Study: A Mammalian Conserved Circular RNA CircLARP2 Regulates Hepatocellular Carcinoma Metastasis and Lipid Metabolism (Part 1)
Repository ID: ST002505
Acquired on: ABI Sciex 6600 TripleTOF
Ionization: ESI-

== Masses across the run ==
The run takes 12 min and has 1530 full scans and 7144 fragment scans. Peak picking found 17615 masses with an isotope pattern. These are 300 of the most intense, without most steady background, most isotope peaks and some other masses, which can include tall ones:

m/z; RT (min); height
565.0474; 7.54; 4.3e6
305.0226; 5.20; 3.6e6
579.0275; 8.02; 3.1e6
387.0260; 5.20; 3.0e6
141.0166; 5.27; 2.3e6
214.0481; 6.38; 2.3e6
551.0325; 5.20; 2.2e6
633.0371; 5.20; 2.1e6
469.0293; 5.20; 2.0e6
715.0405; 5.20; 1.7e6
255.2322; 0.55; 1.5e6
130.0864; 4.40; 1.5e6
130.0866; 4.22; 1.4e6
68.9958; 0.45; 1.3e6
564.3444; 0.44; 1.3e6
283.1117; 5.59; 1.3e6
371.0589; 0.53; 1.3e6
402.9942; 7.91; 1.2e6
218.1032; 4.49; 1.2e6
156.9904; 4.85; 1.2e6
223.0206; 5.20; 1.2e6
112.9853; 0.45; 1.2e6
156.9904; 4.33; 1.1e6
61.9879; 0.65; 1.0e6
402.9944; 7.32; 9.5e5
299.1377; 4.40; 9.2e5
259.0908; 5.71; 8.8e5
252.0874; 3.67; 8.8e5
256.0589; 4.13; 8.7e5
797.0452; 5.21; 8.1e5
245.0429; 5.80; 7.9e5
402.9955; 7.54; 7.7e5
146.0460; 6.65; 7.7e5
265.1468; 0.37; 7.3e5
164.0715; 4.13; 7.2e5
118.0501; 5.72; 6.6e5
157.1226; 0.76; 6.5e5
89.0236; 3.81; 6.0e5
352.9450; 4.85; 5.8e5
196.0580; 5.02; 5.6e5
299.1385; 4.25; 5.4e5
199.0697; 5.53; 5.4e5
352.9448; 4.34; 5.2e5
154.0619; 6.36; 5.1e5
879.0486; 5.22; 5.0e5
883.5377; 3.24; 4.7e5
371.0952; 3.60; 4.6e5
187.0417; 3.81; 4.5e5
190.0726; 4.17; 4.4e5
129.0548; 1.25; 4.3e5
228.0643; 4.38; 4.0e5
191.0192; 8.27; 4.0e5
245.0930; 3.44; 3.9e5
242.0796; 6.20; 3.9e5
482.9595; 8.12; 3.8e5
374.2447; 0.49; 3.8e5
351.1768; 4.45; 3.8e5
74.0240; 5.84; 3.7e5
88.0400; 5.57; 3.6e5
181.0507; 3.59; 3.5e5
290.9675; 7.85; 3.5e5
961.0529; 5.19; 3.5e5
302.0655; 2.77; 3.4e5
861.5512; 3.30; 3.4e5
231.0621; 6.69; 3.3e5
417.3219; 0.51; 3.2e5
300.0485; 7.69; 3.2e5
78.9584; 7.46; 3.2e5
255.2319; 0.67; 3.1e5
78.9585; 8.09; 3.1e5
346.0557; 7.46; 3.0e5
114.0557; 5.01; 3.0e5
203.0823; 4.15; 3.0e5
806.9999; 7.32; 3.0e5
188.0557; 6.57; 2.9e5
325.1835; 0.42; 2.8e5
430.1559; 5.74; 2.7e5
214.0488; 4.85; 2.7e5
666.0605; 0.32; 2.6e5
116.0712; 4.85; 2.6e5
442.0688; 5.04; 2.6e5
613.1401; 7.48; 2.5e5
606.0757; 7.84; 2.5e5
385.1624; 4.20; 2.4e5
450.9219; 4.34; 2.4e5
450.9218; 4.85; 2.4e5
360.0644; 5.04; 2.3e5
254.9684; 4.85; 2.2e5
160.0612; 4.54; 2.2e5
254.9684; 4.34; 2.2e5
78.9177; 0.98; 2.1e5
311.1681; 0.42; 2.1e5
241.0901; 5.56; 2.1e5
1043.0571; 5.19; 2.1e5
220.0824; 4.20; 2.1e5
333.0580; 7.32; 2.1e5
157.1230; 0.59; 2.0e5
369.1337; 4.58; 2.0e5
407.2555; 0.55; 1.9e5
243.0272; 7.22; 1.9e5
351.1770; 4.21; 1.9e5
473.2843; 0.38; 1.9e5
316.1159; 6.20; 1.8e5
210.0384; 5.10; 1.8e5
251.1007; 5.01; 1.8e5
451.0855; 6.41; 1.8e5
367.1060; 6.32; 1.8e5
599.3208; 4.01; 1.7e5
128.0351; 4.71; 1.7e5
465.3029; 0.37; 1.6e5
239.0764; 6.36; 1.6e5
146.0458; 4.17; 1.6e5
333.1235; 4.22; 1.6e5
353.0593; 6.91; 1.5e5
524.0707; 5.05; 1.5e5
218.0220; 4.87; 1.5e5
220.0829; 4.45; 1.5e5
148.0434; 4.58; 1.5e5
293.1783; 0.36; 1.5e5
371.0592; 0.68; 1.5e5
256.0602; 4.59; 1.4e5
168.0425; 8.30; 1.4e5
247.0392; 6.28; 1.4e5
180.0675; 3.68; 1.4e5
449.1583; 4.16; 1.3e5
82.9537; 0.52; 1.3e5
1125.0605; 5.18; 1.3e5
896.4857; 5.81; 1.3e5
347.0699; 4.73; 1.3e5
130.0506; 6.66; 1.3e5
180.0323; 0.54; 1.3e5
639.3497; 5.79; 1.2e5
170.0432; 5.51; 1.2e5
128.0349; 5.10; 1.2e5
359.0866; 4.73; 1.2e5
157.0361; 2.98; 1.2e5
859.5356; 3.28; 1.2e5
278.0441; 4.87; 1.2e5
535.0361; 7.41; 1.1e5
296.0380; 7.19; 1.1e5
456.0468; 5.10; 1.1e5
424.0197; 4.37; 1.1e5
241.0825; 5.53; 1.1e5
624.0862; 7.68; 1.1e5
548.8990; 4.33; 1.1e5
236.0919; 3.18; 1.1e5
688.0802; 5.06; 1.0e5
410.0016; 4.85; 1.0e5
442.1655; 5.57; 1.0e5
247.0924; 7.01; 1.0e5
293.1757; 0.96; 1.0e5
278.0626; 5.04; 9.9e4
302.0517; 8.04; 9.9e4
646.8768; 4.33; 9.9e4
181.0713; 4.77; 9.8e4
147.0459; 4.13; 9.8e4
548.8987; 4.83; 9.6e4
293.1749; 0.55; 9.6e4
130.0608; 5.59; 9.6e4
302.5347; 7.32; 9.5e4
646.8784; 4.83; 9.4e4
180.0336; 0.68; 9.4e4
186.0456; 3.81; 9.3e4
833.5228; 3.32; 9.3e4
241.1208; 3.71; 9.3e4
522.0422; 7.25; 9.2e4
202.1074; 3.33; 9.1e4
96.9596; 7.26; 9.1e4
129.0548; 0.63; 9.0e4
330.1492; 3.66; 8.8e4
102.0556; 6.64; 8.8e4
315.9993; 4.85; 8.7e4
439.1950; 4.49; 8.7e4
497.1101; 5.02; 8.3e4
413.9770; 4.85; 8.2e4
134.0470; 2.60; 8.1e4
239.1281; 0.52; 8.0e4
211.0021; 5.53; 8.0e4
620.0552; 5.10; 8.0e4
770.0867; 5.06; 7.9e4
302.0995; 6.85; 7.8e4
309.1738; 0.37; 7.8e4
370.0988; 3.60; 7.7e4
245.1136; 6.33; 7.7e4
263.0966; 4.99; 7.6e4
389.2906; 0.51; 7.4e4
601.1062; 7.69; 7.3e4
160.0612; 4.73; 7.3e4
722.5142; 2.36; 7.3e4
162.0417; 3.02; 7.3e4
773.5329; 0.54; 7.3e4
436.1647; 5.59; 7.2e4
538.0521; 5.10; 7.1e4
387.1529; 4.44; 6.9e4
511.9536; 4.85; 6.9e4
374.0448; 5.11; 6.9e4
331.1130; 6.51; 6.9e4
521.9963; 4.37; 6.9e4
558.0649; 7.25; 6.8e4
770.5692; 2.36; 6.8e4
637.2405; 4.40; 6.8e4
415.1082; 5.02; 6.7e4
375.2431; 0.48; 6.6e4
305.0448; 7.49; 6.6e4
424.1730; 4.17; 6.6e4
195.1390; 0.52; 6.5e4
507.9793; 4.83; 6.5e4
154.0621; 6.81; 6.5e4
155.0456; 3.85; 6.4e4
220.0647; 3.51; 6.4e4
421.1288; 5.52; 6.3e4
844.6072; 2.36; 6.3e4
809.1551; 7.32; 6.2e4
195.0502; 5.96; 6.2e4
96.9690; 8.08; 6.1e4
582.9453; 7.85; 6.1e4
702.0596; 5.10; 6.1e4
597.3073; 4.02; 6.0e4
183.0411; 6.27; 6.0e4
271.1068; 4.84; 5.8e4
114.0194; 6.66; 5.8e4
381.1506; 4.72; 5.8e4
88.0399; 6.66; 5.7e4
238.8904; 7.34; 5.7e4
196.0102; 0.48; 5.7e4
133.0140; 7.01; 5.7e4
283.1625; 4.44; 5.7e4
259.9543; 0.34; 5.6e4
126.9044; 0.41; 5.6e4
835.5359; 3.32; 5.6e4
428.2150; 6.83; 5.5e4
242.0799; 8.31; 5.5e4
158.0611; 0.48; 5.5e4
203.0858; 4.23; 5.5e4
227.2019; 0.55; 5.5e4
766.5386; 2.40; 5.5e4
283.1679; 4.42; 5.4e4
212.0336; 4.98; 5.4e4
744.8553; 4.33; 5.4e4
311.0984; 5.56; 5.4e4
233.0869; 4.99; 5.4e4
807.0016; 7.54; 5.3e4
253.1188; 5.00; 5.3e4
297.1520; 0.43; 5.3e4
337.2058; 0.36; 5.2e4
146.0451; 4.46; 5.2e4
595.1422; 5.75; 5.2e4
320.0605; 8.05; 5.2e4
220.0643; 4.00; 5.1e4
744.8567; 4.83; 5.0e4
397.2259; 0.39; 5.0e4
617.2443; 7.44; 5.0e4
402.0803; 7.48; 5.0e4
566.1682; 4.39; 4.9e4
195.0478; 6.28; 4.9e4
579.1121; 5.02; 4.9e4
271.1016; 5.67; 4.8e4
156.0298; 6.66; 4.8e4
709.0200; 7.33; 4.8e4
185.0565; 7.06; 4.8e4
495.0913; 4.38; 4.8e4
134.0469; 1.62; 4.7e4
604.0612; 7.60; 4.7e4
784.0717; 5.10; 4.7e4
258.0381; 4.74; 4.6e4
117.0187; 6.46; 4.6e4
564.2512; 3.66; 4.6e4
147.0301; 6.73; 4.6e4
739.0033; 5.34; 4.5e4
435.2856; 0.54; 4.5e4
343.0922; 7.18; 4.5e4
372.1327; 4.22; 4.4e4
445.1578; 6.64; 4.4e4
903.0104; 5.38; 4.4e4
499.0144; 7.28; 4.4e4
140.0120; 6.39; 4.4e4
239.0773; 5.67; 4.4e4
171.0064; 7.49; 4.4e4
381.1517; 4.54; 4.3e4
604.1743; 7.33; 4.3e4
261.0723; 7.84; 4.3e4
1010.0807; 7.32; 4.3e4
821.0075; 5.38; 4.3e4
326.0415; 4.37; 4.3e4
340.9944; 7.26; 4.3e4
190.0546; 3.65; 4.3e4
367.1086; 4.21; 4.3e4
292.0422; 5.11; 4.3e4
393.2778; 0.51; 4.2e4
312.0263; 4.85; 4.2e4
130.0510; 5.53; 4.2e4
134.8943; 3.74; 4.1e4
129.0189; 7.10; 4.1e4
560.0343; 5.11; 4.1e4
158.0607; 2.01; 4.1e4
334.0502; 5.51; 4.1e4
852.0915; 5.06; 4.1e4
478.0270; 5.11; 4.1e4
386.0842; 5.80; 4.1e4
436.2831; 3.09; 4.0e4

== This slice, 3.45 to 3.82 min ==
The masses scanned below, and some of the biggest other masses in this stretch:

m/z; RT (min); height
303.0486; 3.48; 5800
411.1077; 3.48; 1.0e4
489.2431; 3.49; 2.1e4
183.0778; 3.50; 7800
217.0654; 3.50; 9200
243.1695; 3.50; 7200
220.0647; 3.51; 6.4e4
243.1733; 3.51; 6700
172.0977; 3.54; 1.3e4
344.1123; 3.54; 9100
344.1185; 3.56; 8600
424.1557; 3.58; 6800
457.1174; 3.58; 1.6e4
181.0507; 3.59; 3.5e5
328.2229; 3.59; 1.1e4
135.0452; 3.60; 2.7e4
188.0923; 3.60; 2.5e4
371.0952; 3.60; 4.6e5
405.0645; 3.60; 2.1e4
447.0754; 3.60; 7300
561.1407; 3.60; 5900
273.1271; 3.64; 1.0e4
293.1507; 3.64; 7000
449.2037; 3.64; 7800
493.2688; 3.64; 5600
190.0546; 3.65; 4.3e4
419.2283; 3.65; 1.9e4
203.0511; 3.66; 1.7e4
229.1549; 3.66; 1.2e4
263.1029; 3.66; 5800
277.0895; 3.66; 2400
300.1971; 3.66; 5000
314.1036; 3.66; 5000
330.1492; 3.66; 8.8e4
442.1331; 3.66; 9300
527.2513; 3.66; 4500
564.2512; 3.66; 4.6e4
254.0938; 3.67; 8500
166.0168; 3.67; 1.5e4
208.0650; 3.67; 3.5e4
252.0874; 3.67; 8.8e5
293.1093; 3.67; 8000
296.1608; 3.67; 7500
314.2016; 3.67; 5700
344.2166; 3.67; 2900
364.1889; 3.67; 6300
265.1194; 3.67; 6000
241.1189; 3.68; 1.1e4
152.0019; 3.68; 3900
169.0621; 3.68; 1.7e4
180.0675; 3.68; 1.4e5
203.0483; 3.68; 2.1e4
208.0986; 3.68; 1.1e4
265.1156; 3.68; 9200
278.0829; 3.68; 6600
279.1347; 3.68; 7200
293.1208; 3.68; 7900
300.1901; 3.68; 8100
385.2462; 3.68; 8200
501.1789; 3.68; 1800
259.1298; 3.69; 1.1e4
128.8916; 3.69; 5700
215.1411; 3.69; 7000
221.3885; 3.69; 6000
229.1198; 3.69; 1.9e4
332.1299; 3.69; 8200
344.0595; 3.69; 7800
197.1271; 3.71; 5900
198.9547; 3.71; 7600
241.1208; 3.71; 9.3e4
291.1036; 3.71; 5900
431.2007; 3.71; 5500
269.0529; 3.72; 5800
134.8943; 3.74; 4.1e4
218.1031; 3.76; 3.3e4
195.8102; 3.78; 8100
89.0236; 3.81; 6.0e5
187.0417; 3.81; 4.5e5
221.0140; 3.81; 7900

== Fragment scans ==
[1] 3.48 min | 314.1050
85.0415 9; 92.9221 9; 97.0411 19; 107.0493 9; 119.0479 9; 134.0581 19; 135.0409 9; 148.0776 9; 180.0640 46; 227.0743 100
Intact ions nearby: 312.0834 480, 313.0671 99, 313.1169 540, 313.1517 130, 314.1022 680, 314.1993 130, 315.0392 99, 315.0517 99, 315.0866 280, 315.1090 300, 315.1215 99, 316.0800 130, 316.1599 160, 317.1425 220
Low-mass fragments fit 97.0411 C4H5N2O-, 85.0415 C3H5N2O-. Formula: undetermined. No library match.

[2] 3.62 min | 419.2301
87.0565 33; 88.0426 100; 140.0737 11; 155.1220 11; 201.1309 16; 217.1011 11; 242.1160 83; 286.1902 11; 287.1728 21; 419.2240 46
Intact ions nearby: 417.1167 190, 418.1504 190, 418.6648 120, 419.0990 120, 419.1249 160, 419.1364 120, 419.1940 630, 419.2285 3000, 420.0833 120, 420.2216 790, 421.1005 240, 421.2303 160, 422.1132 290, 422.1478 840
Likely formula C21H32N4O5 ([M-H]-, ion C21H31N4O5-). Estimated probability 0.89. Class: Polypeptides. This scan alone may not settle the call.
Structure candidates for C21H32N4O5 [M-H]-, most likely first: CC(C)CC(NC(=O)C(Cc1ccccc1)NC(=O)C(C)N)C(=O)NC(C)C(=O)O (in silico), p=0.10; CCC(C)C(NC(=O)C(Cc1ccccc1)NC(=O)C(C)N)C(=O)NC(C)C(=O)O (in silico), p=0.04; something else, p=0.86

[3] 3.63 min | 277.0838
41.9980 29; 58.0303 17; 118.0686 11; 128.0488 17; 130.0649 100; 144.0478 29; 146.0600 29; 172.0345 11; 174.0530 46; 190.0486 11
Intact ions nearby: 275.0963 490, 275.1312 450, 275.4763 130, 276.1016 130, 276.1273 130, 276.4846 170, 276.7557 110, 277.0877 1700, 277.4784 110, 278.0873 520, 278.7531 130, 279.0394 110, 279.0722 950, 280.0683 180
Assigned product ions: 146.0600 C9H8NO-, 130.0649 C9H8N-, 58.0303 C2H4NO-, 41.9980 CNO-. Likely formula C13H14N2O5 ([M-H]-, ion C13H13N2O5-). Estimated probability 0.86.
Structure candidates for C13H14N2O5 [M-H]-, most likely first: 2-acetamido-4-(2-formamidophenyl)-4-oxobutanoic acid, CC(=O)NC(CC(=O)c1ccccc1NC=O)C(=O)O (in silico), p=0.05; CC(=O)NC(CC1(O)C(=O)Nc2ccccc21)C(=O)O (in silico), p=0.04; CC(=O)N1C(C(=O)O)CC2(O)c3ccccc3NC12O, p=0.03; something else, p=0.88

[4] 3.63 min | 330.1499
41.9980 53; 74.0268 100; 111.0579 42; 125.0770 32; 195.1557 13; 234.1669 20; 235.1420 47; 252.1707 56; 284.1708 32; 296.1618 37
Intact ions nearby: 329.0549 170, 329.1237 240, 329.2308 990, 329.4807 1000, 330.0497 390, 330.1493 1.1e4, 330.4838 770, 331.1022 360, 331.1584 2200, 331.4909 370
Neutral losses: H2S to 296.1618. Formula: undetermined. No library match.

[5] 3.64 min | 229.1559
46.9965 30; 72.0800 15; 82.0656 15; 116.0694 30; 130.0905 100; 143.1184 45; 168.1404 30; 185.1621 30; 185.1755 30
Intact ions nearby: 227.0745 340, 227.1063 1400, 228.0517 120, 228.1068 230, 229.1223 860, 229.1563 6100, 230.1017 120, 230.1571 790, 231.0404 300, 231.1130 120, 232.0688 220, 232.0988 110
Best ion formula, uncertain: C11H21N2O3-. Some main peaks are unassigned, so the spectrum may be mixed.

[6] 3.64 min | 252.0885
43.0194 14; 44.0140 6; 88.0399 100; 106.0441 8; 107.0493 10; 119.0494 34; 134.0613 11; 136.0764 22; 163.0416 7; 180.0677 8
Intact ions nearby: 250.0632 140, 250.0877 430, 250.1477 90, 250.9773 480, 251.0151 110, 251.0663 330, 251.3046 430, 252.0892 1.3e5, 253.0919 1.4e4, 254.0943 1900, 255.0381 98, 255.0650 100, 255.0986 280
Peaks explained: 180.0677 C9H10NO3-, 136.0764 C8H10NO-, 134.0613 C8H8NO-, 119.0494 C8H7O-, 107.0493 C7H7O-, 88.0399 C3H6NO2-. Neutral formula C12H15NO5 ([M-H]-); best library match N-Lactoyl-tyrosine (N-Lac-Tyr), SMILES CC(O)C(O)=NC(Cc1ccc(O)cc1)C(=O)O. Isomers are not excluded. Belongs to Carboxylic acids and derivatives.

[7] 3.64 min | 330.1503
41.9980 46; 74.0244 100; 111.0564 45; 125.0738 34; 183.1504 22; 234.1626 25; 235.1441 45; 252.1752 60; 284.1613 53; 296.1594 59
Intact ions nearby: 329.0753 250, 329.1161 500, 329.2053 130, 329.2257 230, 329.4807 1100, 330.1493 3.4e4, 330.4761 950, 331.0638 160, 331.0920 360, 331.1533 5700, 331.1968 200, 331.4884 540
Likely formula C14H25N3O4S ([M-H]-, ion C14H24N3O4S-). Estimated probability 0.77.

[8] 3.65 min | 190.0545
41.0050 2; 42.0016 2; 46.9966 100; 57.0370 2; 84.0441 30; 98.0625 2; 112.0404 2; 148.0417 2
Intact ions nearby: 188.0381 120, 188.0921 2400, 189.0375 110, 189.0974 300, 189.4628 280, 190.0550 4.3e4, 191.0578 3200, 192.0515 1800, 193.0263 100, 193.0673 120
Tentatively 3[N-Morpholino]propane sulfonic acid, O=S(=O)(O)CCCN1CCOCC1 or a related isomer (C7H15NO4S, [M-H-H2O]-). Another ion of the same compound would help confirm this. Estimated probability 0.59.

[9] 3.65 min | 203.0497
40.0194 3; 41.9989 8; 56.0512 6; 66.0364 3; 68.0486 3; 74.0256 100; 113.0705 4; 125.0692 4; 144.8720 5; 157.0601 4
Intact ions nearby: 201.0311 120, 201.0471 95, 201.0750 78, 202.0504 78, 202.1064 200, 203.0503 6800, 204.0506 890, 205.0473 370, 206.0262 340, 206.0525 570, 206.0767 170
Likely formula C7H12N2O3S ([M-H]-, ion C7H11N2O3S-). Estimated probability 0.99. Class: Carboxylic acids and derivatives.
Structure candidates for C7H12N2O3S [M-H]-, most likely first: O=C(O)CNC(=O)C1CCSCN1 (in silico), p=0.13; 2-[(2-methyl-1,3-thiazolidine-4-carbonyl)amino]acetic acid, CC1NC(C(=O)NCC(=O)O)CS1, p=0.06; something else, p=0.81

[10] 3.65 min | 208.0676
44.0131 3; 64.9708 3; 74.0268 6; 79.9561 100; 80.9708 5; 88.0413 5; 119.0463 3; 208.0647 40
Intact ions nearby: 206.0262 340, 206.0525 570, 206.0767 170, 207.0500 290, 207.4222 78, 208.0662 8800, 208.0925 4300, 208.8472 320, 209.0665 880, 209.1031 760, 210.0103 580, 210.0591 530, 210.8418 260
Tentatively 3[N-Morpholino]propane sulfonic acid, O=S(=O)(O)CCCN1CCOCC1 or a related isomer (C7H15NO4S, [M-H]-). Estimated probability 0.66.
Structure candidates for C7H15NO4S [M-H]-, most likely first: 3[N-Morpholino]propane sulfonic acid, O=S(=O)(O)CCCN1CCOCC1, p=0.33; something else, p=0.67

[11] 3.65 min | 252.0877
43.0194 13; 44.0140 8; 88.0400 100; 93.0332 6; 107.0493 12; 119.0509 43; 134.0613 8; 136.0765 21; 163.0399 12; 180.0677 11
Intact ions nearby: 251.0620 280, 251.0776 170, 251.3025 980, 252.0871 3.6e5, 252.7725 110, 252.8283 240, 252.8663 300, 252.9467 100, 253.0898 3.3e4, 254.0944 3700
C12H15NO5, seen as [M-H]-. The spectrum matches N-Lactoyl-tyrosine (N-Lac-Tyr), OC(=O)C(Cc1ccc(O)cc1)N=C(O)C(C)O (MSI level 2). Class: Organic acids and derivatives / Carboxylic acids and derivatives.

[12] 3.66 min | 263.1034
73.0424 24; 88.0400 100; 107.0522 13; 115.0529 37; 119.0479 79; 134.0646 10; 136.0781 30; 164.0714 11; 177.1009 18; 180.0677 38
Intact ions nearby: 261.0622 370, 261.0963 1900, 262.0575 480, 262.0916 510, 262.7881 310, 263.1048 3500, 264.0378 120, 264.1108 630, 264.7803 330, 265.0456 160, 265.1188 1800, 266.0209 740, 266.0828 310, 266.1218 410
Fragment formulas: 180.0677 C9H10NO3-, 164.0714 C9H10NO2-, 88.0400 C3H6NO2-. Likely formula C13H16N2O4 ([M-H]-, ion C13H15N2O4-).

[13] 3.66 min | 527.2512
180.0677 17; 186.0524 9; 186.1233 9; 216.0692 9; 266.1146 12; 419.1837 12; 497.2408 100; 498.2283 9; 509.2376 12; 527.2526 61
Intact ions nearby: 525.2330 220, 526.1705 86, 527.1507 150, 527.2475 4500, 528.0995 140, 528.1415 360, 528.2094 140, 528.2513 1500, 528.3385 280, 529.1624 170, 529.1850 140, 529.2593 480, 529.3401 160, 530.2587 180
Neutral losses: H2O to 509.2376, CH2O to 497.2408. Formula: undetermined. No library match.

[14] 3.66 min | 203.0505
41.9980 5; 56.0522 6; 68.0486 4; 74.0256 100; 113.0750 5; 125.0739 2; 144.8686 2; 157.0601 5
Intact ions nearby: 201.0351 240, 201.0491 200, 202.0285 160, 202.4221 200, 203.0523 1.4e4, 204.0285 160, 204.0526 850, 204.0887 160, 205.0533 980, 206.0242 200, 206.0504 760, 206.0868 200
Fragments: 74.0256 C2H4NO2-, 41.9980 CNO-. Likely formula C7H12N2O3S ([M-H]-, ion C7H11N2O3S-). Estimated probability 0.99. Class: Carboxylic acids and derivatives.
Structure candidates for C7H12N2O3S [M-H]-, most likely first: O=C(O)CNC(=O)C1CCSCN1 (in silico), p=0.13; 2-[(2-methyl-1,3-thiazolidine-4-carbonyl)amino]acetic acid, CC1NC(C(=O)NCC(=O)O)CS1, p=0.06; something else, p=0.81

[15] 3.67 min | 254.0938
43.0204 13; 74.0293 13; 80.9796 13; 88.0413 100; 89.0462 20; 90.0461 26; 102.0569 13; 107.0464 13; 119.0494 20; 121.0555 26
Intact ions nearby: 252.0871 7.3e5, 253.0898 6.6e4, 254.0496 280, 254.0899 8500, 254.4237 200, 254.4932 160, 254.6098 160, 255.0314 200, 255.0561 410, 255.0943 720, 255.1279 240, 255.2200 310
Neutral losses: C6H12O6 to 74.0293. Low-mass fragments fit 102.0569 C4H8NO2-, 88.0413 C3H6NO2-. Formula: undetermined. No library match.

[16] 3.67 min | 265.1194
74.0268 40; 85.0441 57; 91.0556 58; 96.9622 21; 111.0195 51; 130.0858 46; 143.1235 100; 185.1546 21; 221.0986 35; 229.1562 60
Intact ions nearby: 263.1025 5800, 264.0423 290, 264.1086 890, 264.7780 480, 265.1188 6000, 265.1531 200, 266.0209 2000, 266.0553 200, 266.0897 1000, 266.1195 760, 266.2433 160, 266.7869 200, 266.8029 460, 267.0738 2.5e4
Low-mass fragments fit 111.0195 C4H3N2O2-, 91.0556 C7H7-. Formula: undetermined. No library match.

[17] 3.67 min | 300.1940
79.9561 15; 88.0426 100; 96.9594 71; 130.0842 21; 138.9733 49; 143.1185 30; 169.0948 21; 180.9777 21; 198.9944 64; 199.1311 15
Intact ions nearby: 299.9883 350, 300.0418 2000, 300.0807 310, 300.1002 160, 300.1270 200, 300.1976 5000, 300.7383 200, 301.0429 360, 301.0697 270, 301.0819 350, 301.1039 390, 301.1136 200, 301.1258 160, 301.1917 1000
Formula: undetermined. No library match.

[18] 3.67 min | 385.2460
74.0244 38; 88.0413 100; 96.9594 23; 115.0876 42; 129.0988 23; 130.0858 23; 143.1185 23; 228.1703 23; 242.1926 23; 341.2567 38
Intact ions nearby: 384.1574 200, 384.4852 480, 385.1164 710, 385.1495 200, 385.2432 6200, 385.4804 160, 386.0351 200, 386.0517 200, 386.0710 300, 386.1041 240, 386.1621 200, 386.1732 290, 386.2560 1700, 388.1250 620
Neutral losses: CO2 to 341.2567. Best ion formula, uncertain: C18H33N4O5-. Estimated probability 0.59.

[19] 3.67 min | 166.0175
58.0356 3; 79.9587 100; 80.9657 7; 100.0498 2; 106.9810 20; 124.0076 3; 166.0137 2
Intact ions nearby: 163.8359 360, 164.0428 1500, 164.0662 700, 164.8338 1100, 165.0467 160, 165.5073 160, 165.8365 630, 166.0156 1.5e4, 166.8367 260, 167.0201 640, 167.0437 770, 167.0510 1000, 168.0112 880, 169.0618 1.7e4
Best ion formula, uncertain: C4H8NO4S-. This spectrum alone may not be enough to confirm it.

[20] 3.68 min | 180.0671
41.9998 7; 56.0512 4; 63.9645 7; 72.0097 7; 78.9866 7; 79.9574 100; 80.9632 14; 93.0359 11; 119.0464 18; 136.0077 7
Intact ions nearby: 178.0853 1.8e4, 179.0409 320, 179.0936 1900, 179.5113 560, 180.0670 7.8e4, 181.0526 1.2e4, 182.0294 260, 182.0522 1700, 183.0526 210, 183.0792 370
Elutes with scan 11, whose fragments include this mass, so it may be a piece formed before the scan. From this scan alone: The ion is C9H10NO3-. May be an in-source fragment. Some main peaks are unassigned, so the spectrum may be mixed.

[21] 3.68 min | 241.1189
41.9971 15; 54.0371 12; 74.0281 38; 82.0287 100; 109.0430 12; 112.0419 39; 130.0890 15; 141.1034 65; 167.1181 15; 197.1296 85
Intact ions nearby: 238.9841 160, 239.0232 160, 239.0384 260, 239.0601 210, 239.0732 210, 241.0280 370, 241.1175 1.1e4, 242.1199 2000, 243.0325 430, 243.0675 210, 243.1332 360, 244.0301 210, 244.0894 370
Likely formula C11H18N2O4 ([M-H]-, ion C11H17N2O4-). Estimated probability 0.96. Class: Carboxylic acids and derivatives.

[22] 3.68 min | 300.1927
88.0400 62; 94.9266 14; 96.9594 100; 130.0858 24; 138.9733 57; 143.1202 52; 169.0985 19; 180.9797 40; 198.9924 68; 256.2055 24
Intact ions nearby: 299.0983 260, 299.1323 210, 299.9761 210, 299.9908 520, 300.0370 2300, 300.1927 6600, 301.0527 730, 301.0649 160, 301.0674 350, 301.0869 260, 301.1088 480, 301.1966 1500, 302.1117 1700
Best ion formula, uncertain: C14H26N3O4-. This spectrum alone may not be enough to confirm it. Some main peaks are unassigned, so the spectrum may be mixed.

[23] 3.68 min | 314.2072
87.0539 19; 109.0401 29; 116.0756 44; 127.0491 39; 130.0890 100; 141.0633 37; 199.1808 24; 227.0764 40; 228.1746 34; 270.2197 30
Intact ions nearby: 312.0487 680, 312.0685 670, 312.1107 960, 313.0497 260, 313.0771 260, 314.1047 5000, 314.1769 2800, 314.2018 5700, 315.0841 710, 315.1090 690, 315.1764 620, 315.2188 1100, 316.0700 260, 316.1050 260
Best ion formula, uncertain: C15H28N3O4-. This scan alone may not settle the call. Some main peaks are unassigned, so the spectrum may be mixed.

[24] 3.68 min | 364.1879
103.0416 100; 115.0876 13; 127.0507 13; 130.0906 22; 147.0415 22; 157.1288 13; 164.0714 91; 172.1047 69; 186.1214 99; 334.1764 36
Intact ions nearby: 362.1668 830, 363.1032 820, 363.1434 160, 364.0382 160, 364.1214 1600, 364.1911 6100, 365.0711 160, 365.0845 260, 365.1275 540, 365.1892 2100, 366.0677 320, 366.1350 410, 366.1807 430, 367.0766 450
Neutral losses: CH2O to 334.1764. Best ion formula, uncertain: C18H26N3O5-. Estimated probability 0.62.
Structure candidates for C18H27N3O5 [M-H]-, most likely first: Leu-Ser-Phe, CC(C)CC(N)C(=O)NC(CO)C(=O)NC(Cc1ccccc1)C(=O)O, p=0.15; Ser-Ile-Phe, CCC(C)C(NC(=O)C(N)CO)C(=O)NC(Cc1ccccc1)C(=O)O, p=0.09; Ser-Leu-Phe, CC(C)CC(NC(=O)C(N)CO)C(=O)NC(Cc1ccccc1)C(=O)O, p=0.08; Ile-Ser-Phe, CCC(C)C(N)C(=O)NC(CO)C(=O)NC(Cc1ccccc1)C(=O)O, p=0.06; Val-Thr-Phe, CC(C)C(N)C(=O)NC(C(=O)NC(Cc1ccccc1)C(=O)O)C(C)O, p=0.05; something else, p=0.57

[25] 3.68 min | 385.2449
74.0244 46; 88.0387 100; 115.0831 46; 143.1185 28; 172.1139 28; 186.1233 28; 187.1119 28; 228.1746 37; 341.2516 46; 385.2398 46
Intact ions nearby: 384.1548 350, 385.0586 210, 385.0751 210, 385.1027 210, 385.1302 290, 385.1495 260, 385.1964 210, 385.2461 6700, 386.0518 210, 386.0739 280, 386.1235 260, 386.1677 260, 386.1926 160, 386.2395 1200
Low-mass fragments fit 172.1139 C12H14N-, 74.0244 C2H4NO2-. Formula: undetermined. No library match.

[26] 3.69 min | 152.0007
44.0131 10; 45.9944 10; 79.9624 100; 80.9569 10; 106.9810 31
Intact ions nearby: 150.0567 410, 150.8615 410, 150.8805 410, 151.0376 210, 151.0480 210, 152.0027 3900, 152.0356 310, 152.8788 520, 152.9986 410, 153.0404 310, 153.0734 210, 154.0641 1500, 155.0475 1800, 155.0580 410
Likely inorganic or metal-containing ion. Estimated probability 0.65.

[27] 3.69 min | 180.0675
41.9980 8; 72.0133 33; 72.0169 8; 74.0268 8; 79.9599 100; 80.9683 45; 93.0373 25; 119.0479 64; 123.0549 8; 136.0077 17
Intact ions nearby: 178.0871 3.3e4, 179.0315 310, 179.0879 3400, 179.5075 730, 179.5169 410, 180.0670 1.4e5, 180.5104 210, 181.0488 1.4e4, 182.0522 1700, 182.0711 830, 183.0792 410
Comes out with scan 11, whose fragments include this mass, so it may be a piece formed before the scan. From this scan alone: The ion is C9H10NO3-. This scan alone may not settle the call. Some main peaks are unassigned, so the spectrum may be mixed.

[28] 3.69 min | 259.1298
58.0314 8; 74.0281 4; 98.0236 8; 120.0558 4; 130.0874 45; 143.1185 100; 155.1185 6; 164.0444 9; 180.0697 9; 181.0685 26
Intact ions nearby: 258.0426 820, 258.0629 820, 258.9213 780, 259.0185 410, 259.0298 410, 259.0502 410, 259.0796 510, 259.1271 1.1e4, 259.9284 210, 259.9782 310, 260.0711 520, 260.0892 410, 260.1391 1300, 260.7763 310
Peaks explained: 143.1185 C7H15N2O-, 130.0874 C6H12NO2-. Likely formula C11H20N2O5 ([M-H]-, ion C11H19N2O5-). Estimated probability 0.91. Class: Carboxylic acids and derivatives.

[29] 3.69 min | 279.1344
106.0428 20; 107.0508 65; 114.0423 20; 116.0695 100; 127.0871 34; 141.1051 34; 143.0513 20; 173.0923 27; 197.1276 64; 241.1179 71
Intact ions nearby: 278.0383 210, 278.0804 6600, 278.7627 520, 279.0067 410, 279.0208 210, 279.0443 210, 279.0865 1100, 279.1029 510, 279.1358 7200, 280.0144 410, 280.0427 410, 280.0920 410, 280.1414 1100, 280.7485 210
Best ion formula, uncertain: C14H19N2O4-. This scan alone may not settle the call.

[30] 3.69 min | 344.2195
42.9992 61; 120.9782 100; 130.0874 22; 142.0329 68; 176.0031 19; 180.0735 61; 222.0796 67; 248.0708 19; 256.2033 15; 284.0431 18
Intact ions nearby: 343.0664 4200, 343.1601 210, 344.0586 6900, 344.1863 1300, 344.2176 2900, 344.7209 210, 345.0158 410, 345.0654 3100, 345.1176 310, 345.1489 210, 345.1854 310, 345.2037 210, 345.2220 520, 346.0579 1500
Formula: undetermined. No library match. The spectrum may be mixed.

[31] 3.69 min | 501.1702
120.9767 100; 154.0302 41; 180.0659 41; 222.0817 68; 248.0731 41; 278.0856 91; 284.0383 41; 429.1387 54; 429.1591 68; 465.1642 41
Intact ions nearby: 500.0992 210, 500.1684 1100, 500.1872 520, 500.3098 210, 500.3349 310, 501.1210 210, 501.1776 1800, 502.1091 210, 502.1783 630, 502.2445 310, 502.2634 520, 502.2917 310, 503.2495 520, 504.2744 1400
Tentative formulas, best first: C25H29N2O7S- 0.09. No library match.

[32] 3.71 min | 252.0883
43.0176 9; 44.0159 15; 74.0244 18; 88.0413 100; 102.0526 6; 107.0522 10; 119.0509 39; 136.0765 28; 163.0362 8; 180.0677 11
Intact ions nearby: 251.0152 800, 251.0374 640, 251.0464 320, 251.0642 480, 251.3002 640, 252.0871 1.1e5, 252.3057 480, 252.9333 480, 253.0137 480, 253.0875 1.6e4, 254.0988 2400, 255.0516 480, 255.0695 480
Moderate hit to N-Lactoyl-tyrosine (N-Lac-Tyr), CC(O)C(O)=NC(Cc1ccc(O)cc1)C(=O)O; C12H15NO5 as [M-H]-. The formula is firmer than the structure. Belongs to Organic acids and derivatives > Carboxylic acids and derivatives.

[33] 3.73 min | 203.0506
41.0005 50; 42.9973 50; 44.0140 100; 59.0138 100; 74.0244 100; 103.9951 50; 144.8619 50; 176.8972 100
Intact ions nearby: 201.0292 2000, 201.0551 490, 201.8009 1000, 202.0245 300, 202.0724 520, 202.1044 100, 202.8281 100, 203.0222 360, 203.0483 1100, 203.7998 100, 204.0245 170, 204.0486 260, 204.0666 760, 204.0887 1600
Likely formula C7H12N2O3S ([M-H]-, ion C7H11N2O3S-). Estimated probability 0.92. Class: Carboxylic acids and derivatives. This scan alone may not settle the call.
Structure candidates for C7H12N2O3S [M-H]-, most likely first: O=C(O)CNC(=O)C1CCSCN1 (in silico), p=0.11; 2-[(2-methyl-1,3-thiazolidine-4-carbonyl)amino]acetic acid, CC1NC(C(=O)NCC(=O)O)CS1, p=0.06; something else, p=0.83

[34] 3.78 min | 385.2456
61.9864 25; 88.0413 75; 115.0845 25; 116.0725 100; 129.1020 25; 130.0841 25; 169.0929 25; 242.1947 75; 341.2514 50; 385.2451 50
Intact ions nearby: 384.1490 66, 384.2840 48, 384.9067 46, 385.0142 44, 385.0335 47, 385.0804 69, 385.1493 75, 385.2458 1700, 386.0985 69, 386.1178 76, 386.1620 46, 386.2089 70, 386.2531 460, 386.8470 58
Low-mass fragments fit 116.0725 C5H10NO2-, 88.0413 C3H6NO2-. Formula: undetermined. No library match.

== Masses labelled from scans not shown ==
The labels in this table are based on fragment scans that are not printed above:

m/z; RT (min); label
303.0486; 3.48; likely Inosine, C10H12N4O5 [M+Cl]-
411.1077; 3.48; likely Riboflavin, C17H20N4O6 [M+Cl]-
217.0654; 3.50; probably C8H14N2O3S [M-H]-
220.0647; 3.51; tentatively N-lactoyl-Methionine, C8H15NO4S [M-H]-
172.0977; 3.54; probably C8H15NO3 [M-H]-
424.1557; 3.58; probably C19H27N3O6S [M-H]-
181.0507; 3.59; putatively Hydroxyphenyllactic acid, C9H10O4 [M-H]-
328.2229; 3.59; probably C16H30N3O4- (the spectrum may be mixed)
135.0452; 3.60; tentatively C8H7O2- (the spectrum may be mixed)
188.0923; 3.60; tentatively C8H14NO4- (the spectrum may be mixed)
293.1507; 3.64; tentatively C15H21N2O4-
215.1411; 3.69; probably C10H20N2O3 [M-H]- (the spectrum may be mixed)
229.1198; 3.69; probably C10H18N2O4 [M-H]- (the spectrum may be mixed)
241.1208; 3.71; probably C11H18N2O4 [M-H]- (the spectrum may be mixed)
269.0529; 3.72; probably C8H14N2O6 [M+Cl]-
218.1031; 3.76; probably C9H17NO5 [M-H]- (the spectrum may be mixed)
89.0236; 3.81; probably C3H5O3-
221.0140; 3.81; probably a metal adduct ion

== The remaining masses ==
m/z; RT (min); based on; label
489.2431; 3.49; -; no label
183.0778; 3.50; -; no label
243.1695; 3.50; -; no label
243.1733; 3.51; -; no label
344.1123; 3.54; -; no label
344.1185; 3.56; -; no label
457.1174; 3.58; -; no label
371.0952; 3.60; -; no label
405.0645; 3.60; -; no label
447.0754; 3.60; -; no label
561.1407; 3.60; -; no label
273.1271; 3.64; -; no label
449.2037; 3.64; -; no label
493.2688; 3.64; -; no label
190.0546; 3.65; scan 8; tentatively 3[N-Morpholino]propane sulfonic acid or an isomer, C7H15NO4S [M-H-H2O]-, usually a lab contaminant
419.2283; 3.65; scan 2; probably C21H32N4O5 [M-H]-
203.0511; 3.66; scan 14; probably C7H12N2O3S [M-H]-
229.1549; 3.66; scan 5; tentatively C11H21N2O3- (the spectrum may be mixed)
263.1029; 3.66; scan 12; probably C13H16N2O4 [M-H]-
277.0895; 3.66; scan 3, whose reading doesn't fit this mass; no label
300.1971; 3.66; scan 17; no label
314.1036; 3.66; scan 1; no label
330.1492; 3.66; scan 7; probably C14H25N3O4S [M-H]-
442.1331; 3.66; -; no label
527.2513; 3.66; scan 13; no label
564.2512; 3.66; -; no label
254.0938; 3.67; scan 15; no label
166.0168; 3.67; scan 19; tentatively C4H8NO4S-
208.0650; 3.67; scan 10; tentatively 3[N-Morpholino]propane sulfonic acid or an isomer, C7H15NO4S [M-H]-, usually a lab contaminant
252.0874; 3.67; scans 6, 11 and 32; putatively N-Lactoyl-tyrosine (N-Lac-Tyr), C12H15NO5 [M-H]-
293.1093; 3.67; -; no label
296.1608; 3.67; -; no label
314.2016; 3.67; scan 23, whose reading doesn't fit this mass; no label
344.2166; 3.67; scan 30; no label
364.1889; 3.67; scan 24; tentatively C18H26N3O5-
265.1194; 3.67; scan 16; no label
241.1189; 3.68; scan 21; probably C11H18N2O4 [M-H]-
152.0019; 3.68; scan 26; probably an inorganic or metal-containing ion
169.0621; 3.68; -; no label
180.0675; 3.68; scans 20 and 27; probably C9H10NO3- (the spectrum may be mixed)
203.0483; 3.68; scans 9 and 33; probably C7H12N2O3S [M-H]-
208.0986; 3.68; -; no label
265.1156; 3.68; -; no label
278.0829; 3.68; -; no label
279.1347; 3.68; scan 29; tentatively C14H19N2O4-
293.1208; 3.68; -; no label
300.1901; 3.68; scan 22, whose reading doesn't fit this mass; no label
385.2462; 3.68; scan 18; tentatively C18H33N4O5-
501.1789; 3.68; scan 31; no label
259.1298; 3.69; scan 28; probably C11H20N2O5 [M-H]-
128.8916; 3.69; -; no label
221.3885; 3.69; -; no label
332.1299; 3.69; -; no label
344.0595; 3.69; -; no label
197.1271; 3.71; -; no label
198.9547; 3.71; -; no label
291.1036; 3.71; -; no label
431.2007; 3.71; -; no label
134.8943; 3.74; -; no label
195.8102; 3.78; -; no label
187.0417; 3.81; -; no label